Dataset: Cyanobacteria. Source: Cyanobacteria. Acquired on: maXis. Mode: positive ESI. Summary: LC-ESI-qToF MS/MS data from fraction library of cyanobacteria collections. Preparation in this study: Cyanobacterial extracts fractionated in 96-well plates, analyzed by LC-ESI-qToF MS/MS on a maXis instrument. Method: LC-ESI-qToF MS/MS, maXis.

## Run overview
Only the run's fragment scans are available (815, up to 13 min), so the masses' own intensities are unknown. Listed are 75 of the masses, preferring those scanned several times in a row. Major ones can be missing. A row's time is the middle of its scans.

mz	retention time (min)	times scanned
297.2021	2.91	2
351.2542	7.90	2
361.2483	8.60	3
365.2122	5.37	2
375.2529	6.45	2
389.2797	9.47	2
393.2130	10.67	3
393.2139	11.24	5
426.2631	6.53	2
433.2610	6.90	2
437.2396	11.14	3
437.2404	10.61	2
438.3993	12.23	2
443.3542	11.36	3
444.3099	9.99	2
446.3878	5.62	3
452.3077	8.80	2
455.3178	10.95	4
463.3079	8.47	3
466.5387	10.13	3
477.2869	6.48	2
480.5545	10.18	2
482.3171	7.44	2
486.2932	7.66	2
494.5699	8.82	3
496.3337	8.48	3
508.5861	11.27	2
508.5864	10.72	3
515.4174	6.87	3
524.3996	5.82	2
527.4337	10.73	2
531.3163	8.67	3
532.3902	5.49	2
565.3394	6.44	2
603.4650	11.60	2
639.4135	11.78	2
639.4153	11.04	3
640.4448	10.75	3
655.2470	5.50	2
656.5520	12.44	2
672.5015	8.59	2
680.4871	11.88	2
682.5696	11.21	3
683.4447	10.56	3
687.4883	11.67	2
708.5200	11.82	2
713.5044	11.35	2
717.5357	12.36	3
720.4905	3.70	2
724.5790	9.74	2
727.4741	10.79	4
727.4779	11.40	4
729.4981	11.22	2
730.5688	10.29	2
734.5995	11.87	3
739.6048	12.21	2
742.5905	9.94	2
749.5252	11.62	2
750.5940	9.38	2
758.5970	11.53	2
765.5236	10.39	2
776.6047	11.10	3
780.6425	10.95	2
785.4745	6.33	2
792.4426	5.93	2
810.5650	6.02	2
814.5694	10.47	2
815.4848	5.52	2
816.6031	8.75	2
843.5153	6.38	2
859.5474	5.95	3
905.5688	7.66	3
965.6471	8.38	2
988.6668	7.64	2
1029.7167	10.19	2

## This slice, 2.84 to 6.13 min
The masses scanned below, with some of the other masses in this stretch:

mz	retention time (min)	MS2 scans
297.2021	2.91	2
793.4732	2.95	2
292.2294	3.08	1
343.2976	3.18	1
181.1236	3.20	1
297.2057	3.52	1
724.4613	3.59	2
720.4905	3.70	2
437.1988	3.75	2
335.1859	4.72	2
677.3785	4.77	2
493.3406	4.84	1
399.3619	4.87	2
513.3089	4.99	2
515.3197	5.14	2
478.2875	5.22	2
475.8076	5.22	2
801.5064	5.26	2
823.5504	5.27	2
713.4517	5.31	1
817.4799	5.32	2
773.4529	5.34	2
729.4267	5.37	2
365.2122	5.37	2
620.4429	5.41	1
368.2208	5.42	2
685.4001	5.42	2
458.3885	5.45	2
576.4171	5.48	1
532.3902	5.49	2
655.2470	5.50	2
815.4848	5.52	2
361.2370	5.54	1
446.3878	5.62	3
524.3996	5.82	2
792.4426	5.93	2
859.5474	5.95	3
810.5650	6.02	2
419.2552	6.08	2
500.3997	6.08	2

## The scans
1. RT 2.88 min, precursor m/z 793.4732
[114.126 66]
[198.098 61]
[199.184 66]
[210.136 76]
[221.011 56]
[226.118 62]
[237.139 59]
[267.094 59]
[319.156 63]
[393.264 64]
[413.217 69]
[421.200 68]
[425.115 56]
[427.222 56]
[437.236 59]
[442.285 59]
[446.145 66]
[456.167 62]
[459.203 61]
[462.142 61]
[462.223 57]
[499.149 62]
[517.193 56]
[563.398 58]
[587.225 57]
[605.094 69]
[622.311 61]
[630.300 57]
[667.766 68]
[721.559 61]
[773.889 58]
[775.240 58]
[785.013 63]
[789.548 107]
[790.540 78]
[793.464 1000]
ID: Ion C41H66N6NaO6S+, likely [M+Na]+ of C41H66N6O6S; structure open. This ion alone may not settle the call.
Peaks:
- 793.464 = C41H66N6NaO6S+ precursor
- 622.311 = C34H49NNaO6S+ (loss of C7H17N5)
- 114.126 = C7H16N+

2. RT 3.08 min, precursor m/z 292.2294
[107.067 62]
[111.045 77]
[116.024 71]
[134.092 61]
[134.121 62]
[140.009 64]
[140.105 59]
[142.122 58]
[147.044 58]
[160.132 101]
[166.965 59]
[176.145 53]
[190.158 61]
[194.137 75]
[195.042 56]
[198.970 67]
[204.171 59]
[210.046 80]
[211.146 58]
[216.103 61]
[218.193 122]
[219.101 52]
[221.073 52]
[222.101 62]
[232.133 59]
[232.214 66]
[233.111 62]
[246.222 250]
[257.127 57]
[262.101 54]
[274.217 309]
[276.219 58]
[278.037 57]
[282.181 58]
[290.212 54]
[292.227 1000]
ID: Best ion formula, uncertain: C18H30NO2+.

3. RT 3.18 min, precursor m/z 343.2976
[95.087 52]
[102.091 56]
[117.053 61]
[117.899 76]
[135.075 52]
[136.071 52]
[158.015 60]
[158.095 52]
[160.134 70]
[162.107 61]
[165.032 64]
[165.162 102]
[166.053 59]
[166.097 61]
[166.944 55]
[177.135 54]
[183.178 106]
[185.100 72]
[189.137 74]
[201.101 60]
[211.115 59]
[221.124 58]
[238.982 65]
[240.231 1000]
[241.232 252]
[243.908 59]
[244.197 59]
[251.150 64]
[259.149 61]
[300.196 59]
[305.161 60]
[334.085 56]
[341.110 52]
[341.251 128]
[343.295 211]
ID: Best ion formula, uncertain: C19H39N2O3+. Likely class: Carboxylic acids and derivatives.
Peaks:
- 343.295 = C19H39N2O3+ precursor
- 240.231 = C15H30NO+ (loss of C4H9NO2)
- 165.162 = C12H21+ (loss of C7H18N2O3)
- 160.134 = C8H18NO2+ (loss of C11H21NO)
- 158.095 = C11H12N+
- 135.075 = C4H11N2O3+
- 117.053 = C5H9O3+
- 102.091 = C5H12NO+
- 95.087 = C7H11+

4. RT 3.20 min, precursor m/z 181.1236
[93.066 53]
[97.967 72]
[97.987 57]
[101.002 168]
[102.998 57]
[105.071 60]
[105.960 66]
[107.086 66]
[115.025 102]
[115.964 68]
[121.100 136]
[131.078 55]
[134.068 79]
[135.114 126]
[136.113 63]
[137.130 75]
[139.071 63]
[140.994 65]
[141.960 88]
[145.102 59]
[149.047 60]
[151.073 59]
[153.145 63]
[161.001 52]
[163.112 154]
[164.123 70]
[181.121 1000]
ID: Composition C11H17O2+; not identified further.

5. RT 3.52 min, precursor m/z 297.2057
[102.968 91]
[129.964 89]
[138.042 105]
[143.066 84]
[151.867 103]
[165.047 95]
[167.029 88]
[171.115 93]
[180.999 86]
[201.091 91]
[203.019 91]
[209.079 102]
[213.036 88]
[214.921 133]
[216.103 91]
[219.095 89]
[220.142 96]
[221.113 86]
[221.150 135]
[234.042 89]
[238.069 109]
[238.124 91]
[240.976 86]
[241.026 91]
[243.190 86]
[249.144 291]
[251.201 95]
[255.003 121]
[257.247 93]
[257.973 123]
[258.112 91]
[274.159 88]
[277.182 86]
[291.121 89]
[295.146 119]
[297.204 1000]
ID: Best ion formula, uncertain: C17H29O4+. A better scan would help confirm this.

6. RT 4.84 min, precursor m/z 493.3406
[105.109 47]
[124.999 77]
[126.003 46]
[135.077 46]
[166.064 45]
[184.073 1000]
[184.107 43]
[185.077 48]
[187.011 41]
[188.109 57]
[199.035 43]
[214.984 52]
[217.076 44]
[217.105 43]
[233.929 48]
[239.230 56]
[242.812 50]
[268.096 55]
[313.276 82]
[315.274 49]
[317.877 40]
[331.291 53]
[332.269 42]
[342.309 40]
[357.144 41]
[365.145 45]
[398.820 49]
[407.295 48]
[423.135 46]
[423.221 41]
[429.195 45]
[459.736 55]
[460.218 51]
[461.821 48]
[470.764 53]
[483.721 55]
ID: A weak lead: SM 19:1;O2, C24H49N2O6P, [M+H]+.
Peaks:
- 187.011 = C2H8N2O6P+
- 184.073 = C5H15NO4P+
- 135.077 = C4H11N2O3+

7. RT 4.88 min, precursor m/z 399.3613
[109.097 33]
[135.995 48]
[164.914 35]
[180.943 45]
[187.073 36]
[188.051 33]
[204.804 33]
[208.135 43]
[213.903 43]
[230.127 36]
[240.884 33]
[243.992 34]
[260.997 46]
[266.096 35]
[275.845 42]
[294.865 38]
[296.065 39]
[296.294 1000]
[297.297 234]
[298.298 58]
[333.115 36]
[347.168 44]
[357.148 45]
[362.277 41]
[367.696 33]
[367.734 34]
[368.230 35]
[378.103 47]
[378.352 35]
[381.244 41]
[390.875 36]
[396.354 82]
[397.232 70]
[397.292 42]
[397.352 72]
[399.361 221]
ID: Best ion formula, uncertain: C23H47N2O3+.
Peaks:
- 399.361 = C23H47N2O3+ precursor
- 296.294 = C19H38NO+ (loss of C4H9NO2)
- 208.135 = C12H18NO2+
Structure candidates for C23H46N2O3 [M+H]+, most likely first:
- pendecamaine, CCCCCCCCCCCCCCCC(=O)NCCC[N+](C)(C)CC(=O)[O-]: 49%
- none of these: 51%

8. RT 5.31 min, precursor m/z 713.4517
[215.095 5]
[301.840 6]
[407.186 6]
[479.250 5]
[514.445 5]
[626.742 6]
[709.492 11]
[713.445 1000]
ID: Best ion formula, uncertain: C36H66NaO12+. This ion alone may not settle the call.

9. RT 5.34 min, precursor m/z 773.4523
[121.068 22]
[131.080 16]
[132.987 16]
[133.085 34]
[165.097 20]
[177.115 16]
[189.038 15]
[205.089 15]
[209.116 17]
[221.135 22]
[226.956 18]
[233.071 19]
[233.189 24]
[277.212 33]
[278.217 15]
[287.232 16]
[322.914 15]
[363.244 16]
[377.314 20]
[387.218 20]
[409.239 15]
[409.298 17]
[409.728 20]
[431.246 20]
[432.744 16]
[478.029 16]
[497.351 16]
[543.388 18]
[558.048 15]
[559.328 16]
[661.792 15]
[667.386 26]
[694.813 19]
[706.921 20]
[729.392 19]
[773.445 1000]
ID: Best ion formula, uncertain: C41H66NaO12+. A better scan would help confirm this.

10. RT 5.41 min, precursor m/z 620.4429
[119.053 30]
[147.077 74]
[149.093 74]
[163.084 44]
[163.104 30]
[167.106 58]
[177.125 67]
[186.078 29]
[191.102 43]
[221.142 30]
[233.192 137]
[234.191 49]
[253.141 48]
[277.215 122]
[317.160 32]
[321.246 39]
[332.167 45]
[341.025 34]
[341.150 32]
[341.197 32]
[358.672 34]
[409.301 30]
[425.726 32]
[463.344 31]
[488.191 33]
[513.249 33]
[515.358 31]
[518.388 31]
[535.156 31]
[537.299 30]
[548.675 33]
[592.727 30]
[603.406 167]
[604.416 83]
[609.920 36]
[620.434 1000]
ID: Best ion formula, uncertain: C32H62NO10+. A better scan would help confirm this.
Peaks:
- 620.434 = C32H62NO10+ precursor
- 603.406 = C32H59O10+ (loss of NH3)
- 518.388 = C31H52NO5+
- 515.358 = C28H51O8+ (loss of C4H11NO2)
- 341.197 = C18H29O6+
- 317.160 = C15H25O7+
- 277.215 = C18H29O2+
- 253.141 = C14H21O4+
- 233.192 = C16H25O+
- 186.078 = C8H12NO4+
- 167.106 = C10H15O2+

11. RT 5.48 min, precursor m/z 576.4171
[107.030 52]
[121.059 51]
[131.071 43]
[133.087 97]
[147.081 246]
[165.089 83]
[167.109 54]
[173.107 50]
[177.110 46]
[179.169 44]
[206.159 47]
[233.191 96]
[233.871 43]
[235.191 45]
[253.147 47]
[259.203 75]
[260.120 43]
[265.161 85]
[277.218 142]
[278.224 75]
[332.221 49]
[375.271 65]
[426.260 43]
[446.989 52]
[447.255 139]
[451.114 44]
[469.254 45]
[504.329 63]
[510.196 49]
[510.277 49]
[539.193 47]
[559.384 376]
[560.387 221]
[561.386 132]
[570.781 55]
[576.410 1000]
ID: Composition C30H58NO9+; not identified further. A better scan would help confirm this.
Peaks:
- 576.410 = C30H58NO9+ precursor
- 559.384 = C30H55O9+ (loss of NH3)
- 447.255 = C22H39O9+ (loss of C8H19N)
- 375.271 = C20H39O6+
- 277.218 = C18H29O2+
- 259.203 = C18H27O+
- 235.191 = C12H27O4+
- 233.191 = C16H25O+
- 165.089 = C10H13O2+
- 147.081 = C10H11O+
- 133.087 = C6H13O3+
- 131.071 = C6H11O3+

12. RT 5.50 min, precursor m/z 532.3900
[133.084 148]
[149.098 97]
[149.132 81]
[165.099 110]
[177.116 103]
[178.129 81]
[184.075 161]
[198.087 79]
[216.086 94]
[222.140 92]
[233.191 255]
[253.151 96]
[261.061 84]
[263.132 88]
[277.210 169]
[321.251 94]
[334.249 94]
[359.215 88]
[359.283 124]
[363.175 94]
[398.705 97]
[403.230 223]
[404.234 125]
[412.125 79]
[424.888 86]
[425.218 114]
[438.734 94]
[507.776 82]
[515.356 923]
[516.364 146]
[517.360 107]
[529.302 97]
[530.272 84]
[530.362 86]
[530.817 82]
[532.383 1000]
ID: [M+NH4]+ of C28H50O8; best candidate, uncertain: CC(C)(C)CC(C)(C)c1ccc(OCCOCCOCCOCCOCCOCCOCCO)cc1. A better scan would help confirm this.
Peaks:
- 532.383 = C28H54NO8+ precursor
- 515.356 = C28H51O8+ (loss of NH3)
- 403.230 = C20H35O8+ (loss of C8H19N)
- 359.283 = C20H39O5+ (loss of C8H15NO3)
- 261.061 = C10H13O8+
- 233.191 = C16H25O+
- 216.086 = C9H14NO5+
- 184.075 = C12H10NO+
- 149.132 = C11H17+
Structure candidates for C28H50O8 [M+NH4]+, most likely first:
- CC(C)(C)CC(C)(C)c1ccc(OCCOCCOCCOCCOCCOCCOCCO)cc1: 53%
- CCCCCC(C)(C)c1ccc(OCCOCCOCCOCCOCCOCCOCCO)cc1: 3%
- none of these: 44%

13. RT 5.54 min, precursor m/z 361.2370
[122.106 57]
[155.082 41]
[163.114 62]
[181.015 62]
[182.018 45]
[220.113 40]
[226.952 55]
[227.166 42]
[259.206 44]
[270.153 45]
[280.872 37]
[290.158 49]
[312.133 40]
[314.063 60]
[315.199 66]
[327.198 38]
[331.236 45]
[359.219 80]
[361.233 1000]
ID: Best ion formula, uncertain: C22H33O4+. A better scan would help confirm this.

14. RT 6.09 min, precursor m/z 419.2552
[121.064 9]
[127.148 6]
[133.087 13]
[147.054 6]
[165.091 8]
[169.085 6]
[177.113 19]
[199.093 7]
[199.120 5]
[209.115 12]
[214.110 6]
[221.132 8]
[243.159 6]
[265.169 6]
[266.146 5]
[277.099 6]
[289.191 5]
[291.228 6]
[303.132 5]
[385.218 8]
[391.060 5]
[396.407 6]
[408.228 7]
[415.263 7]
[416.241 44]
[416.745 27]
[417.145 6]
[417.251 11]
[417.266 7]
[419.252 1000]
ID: Best ion formula, uncertain: C26H36NaO3+. This ion alone may not settle the call.

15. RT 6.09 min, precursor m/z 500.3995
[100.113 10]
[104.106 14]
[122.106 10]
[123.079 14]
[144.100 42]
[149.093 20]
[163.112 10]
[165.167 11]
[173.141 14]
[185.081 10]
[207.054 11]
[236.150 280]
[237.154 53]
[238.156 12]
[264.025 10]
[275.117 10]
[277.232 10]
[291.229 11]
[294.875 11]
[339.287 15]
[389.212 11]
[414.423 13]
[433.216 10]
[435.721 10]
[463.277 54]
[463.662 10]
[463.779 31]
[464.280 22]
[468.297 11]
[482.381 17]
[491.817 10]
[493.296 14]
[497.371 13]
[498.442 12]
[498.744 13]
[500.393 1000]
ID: Best ion formula, uncertain: C28H54NO6+. A better scan would help confirm this.
Peaks:
- 500.393 = C28H54NO6+ precursor
- 482.381 = C28H52NO5+ (loss of H2O)
- 339.287 = C21H39O3+ (loss of C7H15NO3)
- 236.150 = C10H22NO5+
- 144.100 = C7H14NO2+
- 123.079 = C8H11O+
- 104.106 = C5H14NO+

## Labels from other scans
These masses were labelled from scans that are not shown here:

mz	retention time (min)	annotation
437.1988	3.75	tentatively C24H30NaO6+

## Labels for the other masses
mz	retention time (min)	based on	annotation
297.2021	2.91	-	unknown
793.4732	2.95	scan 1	probably C41H66N6O6S [M+Na]+
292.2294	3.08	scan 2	tentatively C18H30NO2+
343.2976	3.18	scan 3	tentatively C19H39N2O3+
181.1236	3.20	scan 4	probably C11H17O2+
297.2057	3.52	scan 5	tentatively C17H29O4+
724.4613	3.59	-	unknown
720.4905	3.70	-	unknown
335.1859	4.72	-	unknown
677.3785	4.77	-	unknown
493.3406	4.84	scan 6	tentatively SM 19:1;O2, C24H49N2O6P [M+H]+
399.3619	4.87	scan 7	tentatively C23H47N2O3+
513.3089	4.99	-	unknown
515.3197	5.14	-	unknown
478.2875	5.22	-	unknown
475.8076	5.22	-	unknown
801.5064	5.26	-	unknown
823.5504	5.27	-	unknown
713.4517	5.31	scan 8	tentatively C36H66NaO12+
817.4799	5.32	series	likely an ethoxylated polymer, one of a series 44.026 Da apart in neutral mass
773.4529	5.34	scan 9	tentatively C41H66NaO12+, in a PEG-type series, so probably a contaminant
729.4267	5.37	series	likely an ethoxylated polymer, one of a series 44.026 Da apart in neutral mass
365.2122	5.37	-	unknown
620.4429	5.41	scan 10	tentatively C32H62NO10+
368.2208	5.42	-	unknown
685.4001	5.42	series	likely an ethoxylated polymer, one of a series 44.026 Da apart in neutral mass
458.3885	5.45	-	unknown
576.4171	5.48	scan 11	probably C30H58NO9+
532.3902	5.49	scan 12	tentatively CC(C)(C)CC(C)(C)c1ccc(OCCOCCOCCOCCOCCOCCOCCO)cc1, C28H50O8 [M+NH4]+, usually a lab contaminant
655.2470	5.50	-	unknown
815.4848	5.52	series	likely an ethoxylated polymer, one of a series 44.026 Da apart in neutral mass
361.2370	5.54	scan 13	tentatively C22H33O4+
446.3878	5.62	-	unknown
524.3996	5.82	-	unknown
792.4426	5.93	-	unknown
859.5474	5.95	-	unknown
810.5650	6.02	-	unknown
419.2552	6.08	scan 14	tentatively C26H36NaO3+
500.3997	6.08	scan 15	tentatively C28H54NO6+